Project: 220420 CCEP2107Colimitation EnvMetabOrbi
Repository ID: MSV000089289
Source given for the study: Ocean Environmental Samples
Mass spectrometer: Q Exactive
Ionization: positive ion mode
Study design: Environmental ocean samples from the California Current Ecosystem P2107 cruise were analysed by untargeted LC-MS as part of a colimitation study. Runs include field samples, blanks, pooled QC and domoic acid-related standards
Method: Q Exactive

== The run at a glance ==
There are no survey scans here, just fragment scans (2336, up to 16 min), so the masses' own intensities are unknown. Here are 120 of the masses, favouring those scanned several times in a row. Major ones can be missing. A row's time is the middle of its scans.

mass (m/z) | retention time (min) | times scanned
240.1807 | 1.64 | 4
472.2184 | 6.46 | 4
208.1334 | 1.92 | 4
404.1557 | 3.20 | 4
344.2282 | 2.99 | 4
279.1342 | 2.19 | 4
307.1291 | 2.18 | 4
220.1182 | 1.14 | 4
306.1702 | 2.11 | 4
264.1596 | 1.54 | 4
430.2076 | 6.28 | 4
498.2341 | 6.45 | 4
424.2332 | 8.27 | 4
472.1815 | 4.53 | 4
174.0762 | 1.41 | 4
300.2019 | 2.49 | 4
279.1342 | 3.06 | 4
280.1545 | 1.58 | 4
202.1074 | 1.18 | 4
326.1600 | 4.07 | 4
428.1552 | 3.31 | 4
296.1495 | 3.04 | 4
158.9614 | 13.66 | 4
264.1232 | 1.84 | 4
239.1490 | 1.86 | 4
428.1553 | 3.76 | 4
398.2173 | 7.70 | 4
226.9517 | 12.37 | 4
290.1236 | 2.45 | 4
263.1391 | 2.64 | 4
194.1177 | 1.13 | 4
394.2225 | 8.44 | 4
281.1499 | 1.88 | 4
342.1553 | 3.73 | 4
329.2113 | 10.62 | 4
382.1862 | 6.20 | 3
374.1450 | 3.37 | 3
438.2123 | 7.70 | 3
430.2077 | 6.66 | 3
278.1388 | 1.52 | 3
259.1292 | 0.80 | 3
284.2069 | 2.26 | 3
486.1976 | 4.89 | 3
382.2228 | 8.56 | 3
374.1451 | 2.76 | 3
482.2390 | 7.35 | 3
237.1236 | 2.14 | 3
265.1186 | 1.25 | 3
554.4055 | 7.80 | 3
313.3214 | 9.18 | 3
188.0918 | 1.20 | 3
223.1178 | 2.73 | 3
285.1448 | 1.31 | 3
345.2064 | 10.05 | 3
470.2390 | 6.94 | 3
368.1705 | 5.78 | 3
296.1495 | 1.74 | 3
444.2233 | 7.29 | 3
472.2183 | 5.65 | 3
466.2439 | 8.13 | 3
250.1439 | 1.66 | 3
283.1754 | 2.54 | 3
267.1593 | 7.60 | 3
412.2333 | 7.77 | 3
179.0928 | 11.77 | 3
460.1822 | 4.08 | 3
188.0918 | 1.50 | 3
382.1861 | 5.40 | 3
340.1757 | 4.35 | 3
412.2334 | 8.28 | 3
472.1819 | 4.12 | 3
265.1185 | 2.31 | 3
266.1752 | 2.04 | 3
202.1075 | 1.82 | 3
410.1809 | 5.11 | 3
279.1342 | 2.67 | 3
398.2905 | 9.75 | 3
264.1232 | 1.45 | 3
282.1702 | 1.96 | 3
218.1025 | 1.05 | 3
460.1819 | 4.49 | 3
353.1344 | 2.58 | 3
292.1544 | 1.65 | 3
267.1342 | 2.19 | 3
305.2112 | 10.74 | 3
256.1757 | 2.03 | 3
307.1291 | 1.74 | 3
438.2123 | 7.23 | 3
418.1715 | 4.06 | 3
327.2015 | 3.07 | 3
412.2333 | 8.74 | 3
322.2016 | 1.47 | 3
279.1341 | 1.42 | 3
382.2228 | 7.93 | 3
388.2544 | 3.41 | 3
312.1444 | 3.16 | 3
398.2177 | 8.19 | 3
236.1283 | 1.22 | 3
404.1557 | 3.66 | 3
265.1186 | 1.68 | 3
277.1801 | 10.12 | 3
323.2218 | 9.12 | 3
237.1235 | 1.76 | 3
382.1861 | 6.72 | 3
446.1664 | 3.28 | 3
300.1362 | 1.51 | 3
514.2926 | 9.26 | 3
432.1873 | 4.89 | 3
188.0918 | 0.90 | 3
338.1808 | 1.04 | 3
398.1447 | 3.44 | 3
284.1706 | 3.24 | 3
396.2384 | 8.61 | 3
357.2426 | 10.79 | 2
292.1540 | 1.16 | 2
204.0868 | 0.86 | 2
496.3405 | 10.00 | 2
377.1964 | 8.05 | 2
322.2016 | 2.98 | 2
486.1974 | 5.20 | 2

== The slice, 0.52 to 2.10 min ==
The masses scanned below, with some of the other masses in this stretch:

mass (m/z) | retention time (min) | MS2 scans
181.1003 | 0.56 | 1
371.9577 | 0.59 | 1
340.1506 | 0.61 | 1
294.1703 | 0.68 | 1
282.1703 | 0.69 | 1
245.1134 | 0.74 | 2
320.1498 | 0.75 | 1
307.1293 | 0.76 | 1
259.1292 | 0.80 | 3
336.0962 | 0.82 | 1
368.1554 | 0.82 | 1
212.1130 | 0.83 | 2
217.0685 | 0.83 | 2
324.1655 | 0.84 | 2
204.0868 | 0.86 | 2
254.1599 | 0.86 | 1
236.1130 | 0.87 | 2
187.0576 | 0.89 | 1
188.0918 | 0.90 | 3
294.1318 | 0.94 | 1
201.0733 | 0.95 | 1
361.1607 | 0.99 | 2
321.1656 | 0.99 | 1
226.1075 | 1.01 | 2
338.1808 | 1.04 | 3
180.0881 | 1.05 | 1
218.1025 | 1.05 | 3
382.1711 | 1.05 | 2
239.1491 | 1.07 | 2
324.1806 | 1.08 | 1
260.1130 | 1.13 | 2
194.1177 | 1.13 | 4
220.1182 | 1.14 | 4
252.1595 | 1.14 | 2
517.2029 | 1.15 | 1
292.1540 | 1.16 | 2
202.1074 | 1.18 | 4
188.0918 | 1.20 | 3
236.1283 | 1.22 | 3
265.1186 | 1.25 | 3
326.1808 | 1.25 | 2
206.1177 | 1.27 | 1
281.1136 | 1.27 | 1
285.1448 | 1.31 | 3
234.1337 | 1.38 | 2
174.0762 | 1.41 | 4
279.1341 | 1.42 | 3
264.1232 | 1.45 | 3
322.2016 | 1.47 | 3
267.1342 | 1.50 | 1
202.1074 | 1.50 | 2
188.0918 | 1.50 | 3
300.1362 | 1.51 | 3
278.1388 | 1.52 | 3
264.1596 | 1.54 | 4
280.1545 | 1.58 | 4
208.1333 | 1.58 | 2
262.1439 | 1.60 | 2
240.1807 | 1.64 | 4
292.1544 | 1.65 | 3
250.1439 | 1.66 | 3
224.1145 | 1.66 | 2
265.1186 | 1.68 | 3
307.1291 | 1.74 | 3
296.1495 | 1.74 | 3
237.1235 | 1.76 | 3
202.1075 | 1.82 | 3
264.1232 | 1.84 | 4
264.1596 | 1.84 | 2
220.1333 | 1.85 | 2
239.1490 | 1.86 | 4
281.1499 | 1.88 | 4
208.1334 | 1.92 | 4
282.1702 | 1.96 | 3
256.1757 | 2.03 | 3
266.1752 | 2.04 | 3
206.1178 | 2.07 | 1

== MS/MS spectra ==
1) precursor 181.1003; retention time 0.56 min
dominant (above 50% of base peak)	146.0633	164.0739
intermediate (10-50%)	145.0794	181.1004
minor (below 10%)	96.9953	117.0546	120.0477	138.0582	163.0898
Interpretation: C6H17N2O2S+; most likely C6H16N2O2S as [M+H]+. No structure assigned. Confidence 0.77.
Assigned peaks: 120.0477 = C4H10NOS+ (C2H7NO lost); 138.0582 = C4H12NO2S+ (C2H5N lost); 145.0794 = C6H13N2S+ (2 H2O lost); 146.0633 = C6H12NOS+ (H2O + NH3 lost); 163.0898 = C6H15N2OS+ (H2O lost); 164.0739 = C6H14NO2S+ (NH3 lost); 181.1004 = C6H17N2O2S+ (precursor)

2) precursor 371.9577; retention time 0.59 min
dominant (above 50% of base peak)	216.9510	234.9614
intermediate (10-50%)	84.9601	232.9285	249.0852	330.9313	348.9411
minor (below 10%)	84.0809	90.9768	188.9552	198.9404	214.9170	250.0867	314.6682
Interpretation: Reads as inorganic or metal-containing ion. Confidence 0.80.

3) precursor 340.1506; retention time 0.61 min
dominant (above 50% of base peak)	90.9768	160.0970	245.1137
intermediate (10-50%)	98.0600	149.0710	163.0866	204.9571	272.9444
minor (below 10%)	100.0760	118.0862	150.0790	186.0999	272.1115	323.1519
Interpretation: Tentative composition C15H22N3O6+. This ion alone may not settle the call. Confidence 0.68.
Assigned peaks: 98.0600 = C5H8NO+; 100.0760 = C5H10NO+; 118.0862 = C5H12NO2+; 149.0710 = C8H9N2O+; 160.0970 = C7H14NO3+; 163.0866 = C9H11N2O+; 245.1137 = C10H17N2O5+ (C5H5NO lost)

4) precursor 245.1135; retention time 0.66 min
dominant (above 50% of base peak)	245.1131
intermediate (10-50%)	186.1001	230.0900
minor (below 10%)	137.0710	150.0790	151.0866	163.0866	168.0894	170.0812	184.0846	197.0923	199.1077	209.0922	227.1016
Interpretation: Ion formula C10H17N2O5+; adduct and structure open. Confidence 1.00. Class: Carboxylic acids and derivatives.
Assigned peaks: 137.0710 = C7H9N2O+; 151.0866 = C8H11N2O+ (C2H6O4 lost); 197.0923 = C9H13N2O3+ (CH4O2 lost); 199.1077 = C9H15N2O3+ (CH2O2 lost); 209.0922 = C10H13N2O3+ (2 H2O lost); 230.0900 = C9H14N2O5+•; 245.1131 = C10H17N2O5+ (precursor)

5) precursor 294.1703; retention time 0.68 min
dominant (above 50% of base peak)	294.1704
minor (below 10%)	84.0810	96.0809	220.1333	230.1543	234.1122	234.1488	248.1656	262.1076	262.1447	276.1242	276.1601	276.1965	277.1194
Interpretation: Ion formula C16H24NO4+; adduct and structure open. Confidence 0.98.
Assigned peaks: 84.0810 = C5H10N+; 96.0809 = C6H10N+; 220.1333 = C13H18NO2+ (C3H6O2 lost); 230.1543 = C15H20NO+ (CH2O2 + H2O lost); 234.1122 = C13H16NO3+ (C3H8O lost); 234.1488 = C14H20NO2+ (C2H4O2 lost); 248.1656 = C15H22NO2+ (CH2O2 lost); 262.1447 = C15H20NO3+ (CH4O lost); 276.1601 = C16H22NO3+ (H2O lost); 294.1704 = C16H24NO4+ (precursor)

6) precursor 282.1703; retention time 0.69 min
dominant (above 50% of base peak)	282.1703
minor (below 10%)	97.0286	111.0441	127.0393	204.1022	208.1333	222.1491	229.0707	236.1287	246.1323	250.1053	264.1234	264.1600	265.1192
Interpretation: Ion formula C15H24NO4+; adduct and structure open. Confidence 0.98.
Assigned peaks: 97.0286 = C5H5O2+; 111.0441 = C6H7O2+; 127.0393 = C6H7O3+; 204.1022 = C12H14NO2+; 208.1333 = C12H18NO2+ (C3H6O2 lost); 222.1491 = C13H20NO2+ (C2H4O2 lost); 236.1287 = C13H18NO3+ (C2H6O lost); 264.1600 = C15H22NO3+ (H2O lost); 282.1703 = C15H24NO4+ (precursor)

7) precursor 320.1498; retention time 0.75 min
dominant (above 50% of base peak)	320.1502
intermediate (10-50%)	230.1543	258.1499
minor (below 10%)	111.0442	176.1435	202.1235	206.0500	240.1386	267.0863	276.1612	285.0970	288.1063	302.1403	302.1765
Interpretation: Tentative composition C17H22NO5+. This spectrum alone may not be enough to confirm it. Confidence 0.64.
Assigned peaks: 111.0442 = C6H7O2+; 176.1435 = C12H18N+; 202.1235 = C13H16NO+; 230.1543 = C15H20NO+ (C2H2O4 lost); 240.1386 = C16H18NO+ (CH4O4 lost); 258.1499 = C16H20NO2+ (CH2O3 lost); 320.1502 = C17H22NO5+ (precursor)

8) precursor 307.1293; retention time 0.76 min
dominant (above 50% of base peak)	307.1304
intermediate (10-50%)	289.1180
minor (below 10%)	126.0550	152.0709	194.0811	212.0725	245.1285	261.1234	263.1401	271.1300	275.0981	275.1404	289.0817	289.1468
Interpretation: C15H19N2O5+; most likely C15H18N2O5 as [M+H]+. No structure assigned. Confidence 0.72.
Assigned peaks: 126.0550 = C6H8NO2+; 152.0709 = C8H10NO2+; 194.0811 = C10H12NO3+; 245.1285 = C14H17N2O2+ (CH2O3 lost); 261.1234 = C14H17N2O3+ (CH2O2 lost); 263.1401 = C14H19N2O3+ (CO2 lost); 289.1180 = C15H17N2O4+ (H2O lost); 307.1304 = C15H19N2O5+ (precursor)

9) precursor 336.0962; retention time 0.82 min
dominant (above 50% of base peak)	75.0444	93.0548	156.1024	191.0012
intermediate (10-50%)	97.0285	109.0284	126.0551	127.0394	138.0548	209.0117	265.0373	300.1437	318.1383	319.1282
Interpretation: Tentative composition C9H22NO10S+. A better scan would help confirm this. Confidence 0.82.
Assigned peaks: 75.0444 = C3H7O2+; 93.0548 = C3H9O3+; 97.0285 = C5H5O2+; 109.0284 = C6H5O2+; 127.0394 = C6H7O3+; 156.1024 = C8H14NO2+; 191.0012 = C6H7O5S+; 209.0117 = C6H9O6S+; 265.0373 = C9H13O7S+

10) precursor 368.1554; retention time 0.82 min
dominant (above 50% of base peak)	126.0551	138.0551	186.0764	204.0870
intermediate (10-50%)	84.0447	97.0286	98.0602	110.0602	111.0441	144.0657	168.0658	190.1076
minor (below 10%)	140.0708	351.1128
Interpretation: [M+H]+ of C14H25NO10; a weak lead is CC(=O)NC1C(OC2OC(C)C(O)C(O)C2O)OC(CO)C(O)C1O or something close to it. Confidence 0.50.
Assigned peaks: 84.0447 = C4H6NO+; 97.0286 = C5H5O2+; 98.0602 = C5H8NO+; 110.0602 = C6H8NO+; 111.0441 = C6H7O2+; 126.0551 = C6H8NO2+; 138.0551 = C7H8NO2+; 140.0708 = C7H10NO2+; 144.0657 = C6H10NO3+; 168.0658 = C8H10NO3+; 186.0764 = C8H12NO4+; 190.1076 = C8H16NO4+; 204.0870 = C8H14NO5+

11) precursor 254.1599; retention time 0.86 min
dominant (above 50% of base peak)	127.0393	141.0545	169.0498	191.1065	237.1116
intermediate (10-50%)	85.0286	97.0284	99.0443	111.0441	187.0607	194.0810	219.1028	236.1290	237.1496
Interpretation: No confident formula. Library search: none.

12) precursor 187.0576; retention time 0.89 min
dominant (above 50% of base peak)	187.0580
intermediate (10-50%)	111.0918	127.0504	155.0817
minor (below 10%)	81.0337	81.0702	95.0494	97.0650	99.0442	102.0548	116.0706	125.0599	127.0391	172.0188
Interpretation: C6H12NaO5+; most likely C6H12O5 as [M+Na]+. No structure assigned.

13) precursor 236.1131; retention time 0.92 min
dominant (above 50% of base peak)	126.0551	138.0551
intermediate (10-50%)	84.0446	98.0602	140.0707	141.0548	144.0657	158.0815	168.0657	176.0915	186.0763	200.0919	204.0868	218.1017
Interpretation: [M+H]+ of C9H17NO6; probably Methyl 2-acetamido-2-deoxy-glucopyranoside, COC1OC(CO)C(O)C(O)C1NC(C)=O or a near isomer. Confidence 0.76. Class: Organooxygen compounds.
Assigned peaks: 84.0446 = C4H6NO+; 98.0602 = C5H8NO+; 126.0551 = C6H8NO2+; 138.0551 = C7H8NO2+; 140.0707 = C7H10NO2+; 141.0548 = C7H9O3+; 144.0657 = C6H10NO3+ (C3H8O3 lost); 158.0815 = C7H12NO3+ (C2H6O3 lost); 168.0657 = C8H10NO3+; 176.0915 = C7H14NO4+ (C2H4O2 lost); 186.0763 = C8H12NO4+; 200.0919 = C9H14NO4+ (2 H2O lost); 204.0868 = C8H14NO5+ (CH4O lost); 218.1017 = C9H16NO5+ (H2O lost)

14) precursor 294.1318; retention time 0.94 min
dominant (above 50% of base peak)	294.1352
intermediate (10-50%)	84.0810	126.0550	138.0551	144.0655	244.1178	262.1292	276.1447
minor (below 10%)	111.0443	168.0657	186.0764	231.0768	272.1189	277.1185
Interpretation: Low-mass fragments fit 168.0657 C8H10NO3+, 144.0655 C6H10NO3+, 138.0551 C7H8NO2+, 126.0550 C6H8NO2+, 111.0443 C6H7O2+, 84.0810 C5H10N+. Possible markers: 84.0810 (lysine or pipecolate immonium). No confident formula. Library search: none.

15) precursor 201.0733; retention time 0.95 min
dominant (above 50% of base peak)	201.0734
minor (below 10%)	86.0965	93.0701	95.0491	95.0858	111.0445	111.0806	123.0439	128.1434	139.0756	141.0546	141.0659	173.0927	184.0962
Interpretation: Low-mass fragments fit 141.0659 C6H9N2O2+. No confident formula. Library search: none.

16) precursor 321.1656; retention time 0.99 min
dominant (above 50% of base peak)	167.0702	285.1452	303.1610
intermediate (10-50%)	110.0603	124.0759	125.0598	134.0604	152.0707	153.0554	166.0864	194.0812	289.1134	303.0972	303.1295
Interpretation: C13H25N2O7+; most likely C13H24N2O7 as [M+H]+. No structure assigned. A better scan would help confirm this. Confidence 0.85.
Assigned peaks: 110.0603 = C6H8NO+; 124.0759 = C7H10NO+; 125.0598 = C7H9O2+; 134.0604 = C8H8NO+; 152.0707 = C8H10NO2+; 153.0554 = C8H9O3+; 166.0864 = C9H12NO2+; 167.0702 = C9H11O3+; 194.0812 = C10H12NO3+; 285.1452 = C13H21N2O5+ (2 H2O lost)

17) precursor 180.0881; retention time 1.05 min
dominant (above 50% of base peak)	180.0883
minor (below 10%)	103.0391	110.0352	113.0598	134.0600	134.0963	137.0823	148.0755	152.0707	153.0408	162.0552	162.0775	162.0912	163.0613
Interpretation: C7H10N5O+; most likely C7H9N5O as [M+H]+. No structure assigned.

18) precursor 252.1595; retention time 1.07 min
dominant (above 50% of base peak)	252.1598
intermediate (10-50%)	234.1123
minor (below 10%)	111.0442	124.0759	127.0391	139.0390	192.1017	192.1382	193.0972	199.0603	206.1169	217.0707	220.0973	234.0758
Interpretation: Ion formula C14H22NO3+; adduct and structure open. Confidence 0.91.
Assigned peaks: 111.0442 = C6H7O2+; 124.0759 = C7H10NO+; 127.0391 = C6H7O3+; 139.0390 = C7H7O3+; 192.1017 = C11H14NO2+ (C3H8O lost); 192.1382 = C12H18NO+ (C2H4O2 lost); 206.1169 = C12H16NO2+ (C2H6O lost); 252.1598 = C14H22NO3+ (precursor)

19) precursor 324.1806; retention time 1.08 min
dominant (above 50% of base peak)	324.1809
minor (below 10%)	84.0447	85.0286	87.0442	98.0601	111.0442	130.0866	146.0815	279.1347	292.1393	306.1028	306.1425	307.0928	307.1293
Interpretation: Tentative composition C17H26NO5+. This ion alone may not settle the call. Confidence 0.87.
Assigned peaks: 84.0447 = C4H6NO+; 85.0286 = C4H5O2+; 87.0442 = C4H7O2+; 98.0601 = C5H8NO+; 111.0442 = C6H7O2+; 130.0866 = C6H12NO2+; 146.0815 = C6H12NO3+; 324.1809 = C17H26NO5+ (precursor)

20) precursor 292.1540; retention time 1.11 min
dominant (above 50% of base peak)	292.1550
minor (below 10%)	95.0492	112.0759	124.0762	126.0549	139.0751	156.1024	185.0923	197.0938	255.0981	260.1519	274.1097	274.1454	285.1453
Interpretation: Tentative composition C16H22NO4+. A better scan would help confirm this. Confidence 0.79.
Assigned peaks: 95.0492 = C6H7O+; 112.0759 = C6H10NO+; 124.0762 = C7H10NO+; 126.0549 = C6H8NO2+; 139.0751 = C8H11O2+; 156.1024 = C8H14NO2+; 292.1550 = C16H22NO4+ (precursor)

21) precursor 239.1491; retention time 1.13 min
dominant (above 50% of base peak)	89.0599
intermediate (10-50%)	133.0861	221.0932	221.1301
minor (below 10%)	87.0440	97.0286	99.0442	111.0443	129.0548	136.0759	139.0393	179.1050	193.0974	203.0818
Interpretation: Low-mass fragments fit 136.0759 C8H10NO+, 133.0861 C6H13O3+, 89.0599 C4H9O2+. Possible markers: 133.0861 (polyethylene glycol unit), 89.0599 (polyethylene glycol unit). Formula candidates: C10H23O6+, score 0.46. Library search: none.

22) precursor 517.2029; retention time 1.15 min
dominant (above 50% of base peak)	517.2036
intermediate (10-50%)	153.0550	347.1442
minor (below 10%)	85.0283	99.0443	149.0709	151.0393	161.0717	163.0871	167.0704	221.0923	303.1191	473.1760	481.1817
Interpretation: Neutral losses: 2 H2O to 481.1817. Formula candidates: C22H33N2O12+, score 0.79. Assuming C22H33N2O12+: peaks explained: 481.1817 C22H29N2O10+, 473.1760 C20H29N2O11+, 347.1442 C14H23N2O8+, 303.1191 C12H19N2O7+, 221.0923 C11H13N2O3+, 167.0704 C9H11O3+, 163.0871 C9H11N2O+, 161.0717 C9H9N2O+, 153.0550 C8H9O3+, 151.0393 C8H7O3+, 149.0709 C8H9N2O+, 99.0443 C5H7O2+, 85.0283 C4H5O2+. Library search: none.

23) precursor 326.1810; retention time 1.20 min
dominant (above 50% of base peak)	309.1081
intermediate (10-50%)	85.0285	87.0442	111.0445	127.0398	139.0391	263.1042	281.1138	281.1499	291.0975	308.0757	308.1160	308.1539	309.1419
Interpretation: Tentative composition C13H28NO8+. This spectrum alone may not be enough to confirm it. Confidence 0.58.
Assigned peaks: 85.0285 = C4H5O2+; 87.0442 = C4H7O2+; 111.0445 = C6H7O2+; 127.0398 = C6H7O3+; 139.0391 = C7H7O3+
Candidates for C13H27NO8 [M+H]+, with the chance of each: NC(=O)OCCOCCOCCOCCOCCOCCO: 0.35; other: 0.65

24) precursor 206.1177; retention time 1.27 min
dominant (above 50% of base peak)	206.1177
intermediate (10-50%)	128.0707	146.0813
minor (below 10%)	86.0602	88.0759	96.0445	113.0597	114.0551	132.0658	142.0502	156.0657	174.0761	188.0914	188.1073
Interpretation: Tentative composition C12H16NO2+.

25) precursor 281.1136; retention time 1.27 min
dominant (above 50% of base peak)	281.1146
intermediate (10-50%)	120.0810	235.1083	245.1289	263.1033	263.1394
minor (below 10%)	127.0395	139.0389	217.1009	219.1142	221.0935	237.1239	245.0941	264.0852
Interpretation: Ion formula C13H17N2O5+; adduct and structure open. A better scan would help confirm this.

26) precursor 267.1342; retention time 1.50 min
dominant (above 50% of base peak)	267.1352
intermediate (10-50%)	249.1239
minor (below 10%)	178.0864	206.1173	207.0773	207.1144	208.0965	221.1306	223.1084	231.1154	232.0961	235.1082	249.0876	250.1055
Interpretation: C13H19N2O4+; most likely C13H18N2O4 as [M+H]+. No structure assigned. Confidence 0.72.
Assigned peaks: 178.0864 = C10H12NO2+ (C3H7NO2 lost); 206.1173 = C12H16NO2+ (CH3NO2 lost); 207.0773 = C10H11N2O3+ (C3H8O lost); 208.0965 = C11H14NO3+ (C2H5NO lost); 223.1084 = C11H15N2O3+ (C2H4O lost); 232.0961 = C13H14NO3+ (H2O + NH3 lost); 235.1082 = C12H15N2O3+ (CH4O lost); 249.1239 = C13H17N2O3+ (H2O lost); 267.1352 = C13H19N2O4+ (precursor)

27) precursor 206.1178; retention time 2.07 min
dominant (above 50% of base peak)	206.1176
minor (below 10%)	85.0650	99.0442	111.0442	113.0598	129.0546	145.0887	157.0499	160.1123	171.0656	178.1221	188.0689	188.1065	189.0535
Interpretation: C12H16NO2+; most likely C12H15NO2 as [M+H]+. No structure assigned. Confidence 0.82.
Assigned peaks: 85.0650 = C5H9O+; 99.0442 = C5H7O2+; 111.0442 = C6H7O2+ (C6H9N lost); 113.0598 = C6H9O2+ (C6H7N lost); 145.0887 = C10H11N+•; 160.1123 = C11H14N+ (CH2O2 lost); 178.1221 = C11H16NO+ (CO lost); 188.1065 = C12H14NO+ (H2O lost); 206.1176 = C12H16NO2+ (precursor)

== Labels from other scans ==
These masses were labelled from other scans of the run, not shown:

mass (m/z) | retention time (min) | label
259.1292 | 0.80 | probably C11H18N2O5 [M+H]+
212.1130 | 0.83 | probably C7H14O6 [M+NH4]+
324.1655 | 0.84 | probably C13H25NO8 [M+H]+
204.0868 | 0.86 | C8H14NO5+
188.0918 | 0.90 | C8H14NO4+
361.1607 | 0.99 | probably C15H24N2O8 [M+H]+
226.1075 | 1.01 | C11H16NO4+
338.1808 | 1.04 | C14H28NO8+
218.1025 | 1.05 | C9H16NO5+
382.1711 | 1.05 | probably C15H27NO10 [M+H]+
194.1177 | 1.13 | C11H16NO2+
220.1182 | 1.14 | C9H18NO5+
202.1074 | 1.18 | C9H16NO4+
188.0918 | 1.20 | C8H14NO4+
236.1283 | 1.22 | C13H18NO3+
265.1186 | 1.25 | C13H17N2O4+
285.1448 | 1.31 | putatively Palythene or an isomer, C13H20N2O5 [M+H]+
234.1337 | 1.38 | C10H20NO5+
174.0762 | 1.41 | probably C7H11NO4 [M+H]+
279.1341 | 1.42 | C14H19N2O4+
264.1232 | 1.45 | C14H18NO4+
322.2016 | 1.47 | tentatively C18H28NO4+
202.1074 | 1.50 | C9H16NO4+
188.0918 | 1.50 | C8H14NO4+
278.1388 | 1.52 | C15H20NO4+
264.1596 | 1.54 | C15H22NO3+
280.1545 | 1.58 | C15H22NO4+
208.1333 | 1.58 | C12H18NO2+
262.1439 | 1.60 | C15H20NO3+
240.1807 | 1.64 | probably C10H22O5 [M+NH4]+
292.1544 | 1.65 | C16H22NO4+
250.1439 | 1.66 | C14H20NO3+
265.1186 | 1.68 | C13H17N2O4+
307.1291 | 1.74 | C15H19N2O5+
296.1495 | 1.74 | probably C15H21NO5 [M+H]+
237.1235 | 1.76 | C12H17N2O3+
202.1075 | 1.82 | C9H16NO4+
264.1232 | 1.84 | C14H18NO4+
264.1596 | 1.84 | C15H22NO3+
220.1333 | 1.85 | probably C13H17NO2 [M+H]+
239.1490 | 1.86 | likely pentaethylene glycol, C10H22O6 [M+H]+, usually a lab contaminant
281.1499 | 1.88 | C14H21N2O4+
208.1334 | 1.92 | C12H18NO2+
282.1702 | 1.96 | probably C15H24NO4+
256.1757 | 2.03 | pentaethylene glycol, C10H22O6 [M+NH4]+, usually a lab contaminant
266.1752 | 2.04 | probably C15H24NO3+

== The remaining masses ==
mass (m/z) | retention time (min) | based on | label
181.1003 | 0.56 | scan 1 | probably C6H16N2O2S [M+H]+
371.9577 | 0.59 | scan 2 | probably an inorganic or metal-containing ion
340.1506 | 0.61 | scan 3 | tentatively C15H22N3O6+
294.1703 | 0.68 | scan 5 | C16H24NO4+
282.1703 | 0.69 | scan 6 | C15H24NO4+
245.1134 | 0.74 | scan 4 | C10H17N2O5+
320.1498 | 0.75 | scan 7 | tentatively C17H22NO5+
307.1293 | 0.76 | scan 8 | probably C15H18N2O5 [M+H]+
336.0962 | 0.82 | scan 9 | tentatively C9H22NO10S+
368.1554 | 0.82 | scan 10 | tentatively CC(=O)NC1C(OC2OC(C)C(O)C(O)C2O)OC(CO)C(O)C1O or an isomer, C14H25NO10 [M+H]+
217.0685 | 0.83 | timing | probably [M+Na]+ of the molecule that gives 212.1130 (C7H14O6)
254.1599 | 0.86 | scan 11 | unlabelled
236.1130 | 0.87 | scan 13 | likely Methyl 2-acetamido-2-deoxy-glucopyranoside or an isomer, C9H17NO6 [M+H]+
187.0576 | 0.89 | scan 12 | probably C6H12O5 [M+Na]+
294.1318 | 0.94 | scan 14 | unlabelled
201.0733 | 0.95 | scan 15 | unlabelled
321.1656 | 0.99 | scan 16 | probably C13H24N2O7 [M+H]+
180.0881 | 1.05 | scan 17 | probably C7H9N5O [M+H]+
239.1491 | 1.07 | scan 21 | unlabelled
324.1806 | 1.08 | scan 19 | tentatively C17H26NO5+
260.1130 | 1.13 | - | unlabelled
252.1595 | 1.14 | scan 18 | C14H22NO3+
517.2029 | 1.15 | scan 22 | unlabelled
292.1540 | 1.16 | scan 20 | tentatively C16H22NO4+
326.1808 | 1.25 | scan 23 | tentatively C13H28NO8+
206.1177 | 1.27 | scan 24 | tentatively C12H16NO2+
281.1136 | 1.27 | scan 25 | probably C13H17N2O5+
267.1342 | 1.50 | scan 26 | probably C13H18N2O4 [M+H]+
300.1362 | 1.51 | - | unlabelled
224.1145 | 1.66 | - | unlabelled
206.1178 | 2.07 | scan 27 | probably C12H15NO2 [M+H]+

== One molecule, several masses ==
- At 0.83 min, 2 masses probably come from one molecule, C7H14O6: 212.1130 [M+NH4]+ and 217.0685 [M+Na]+.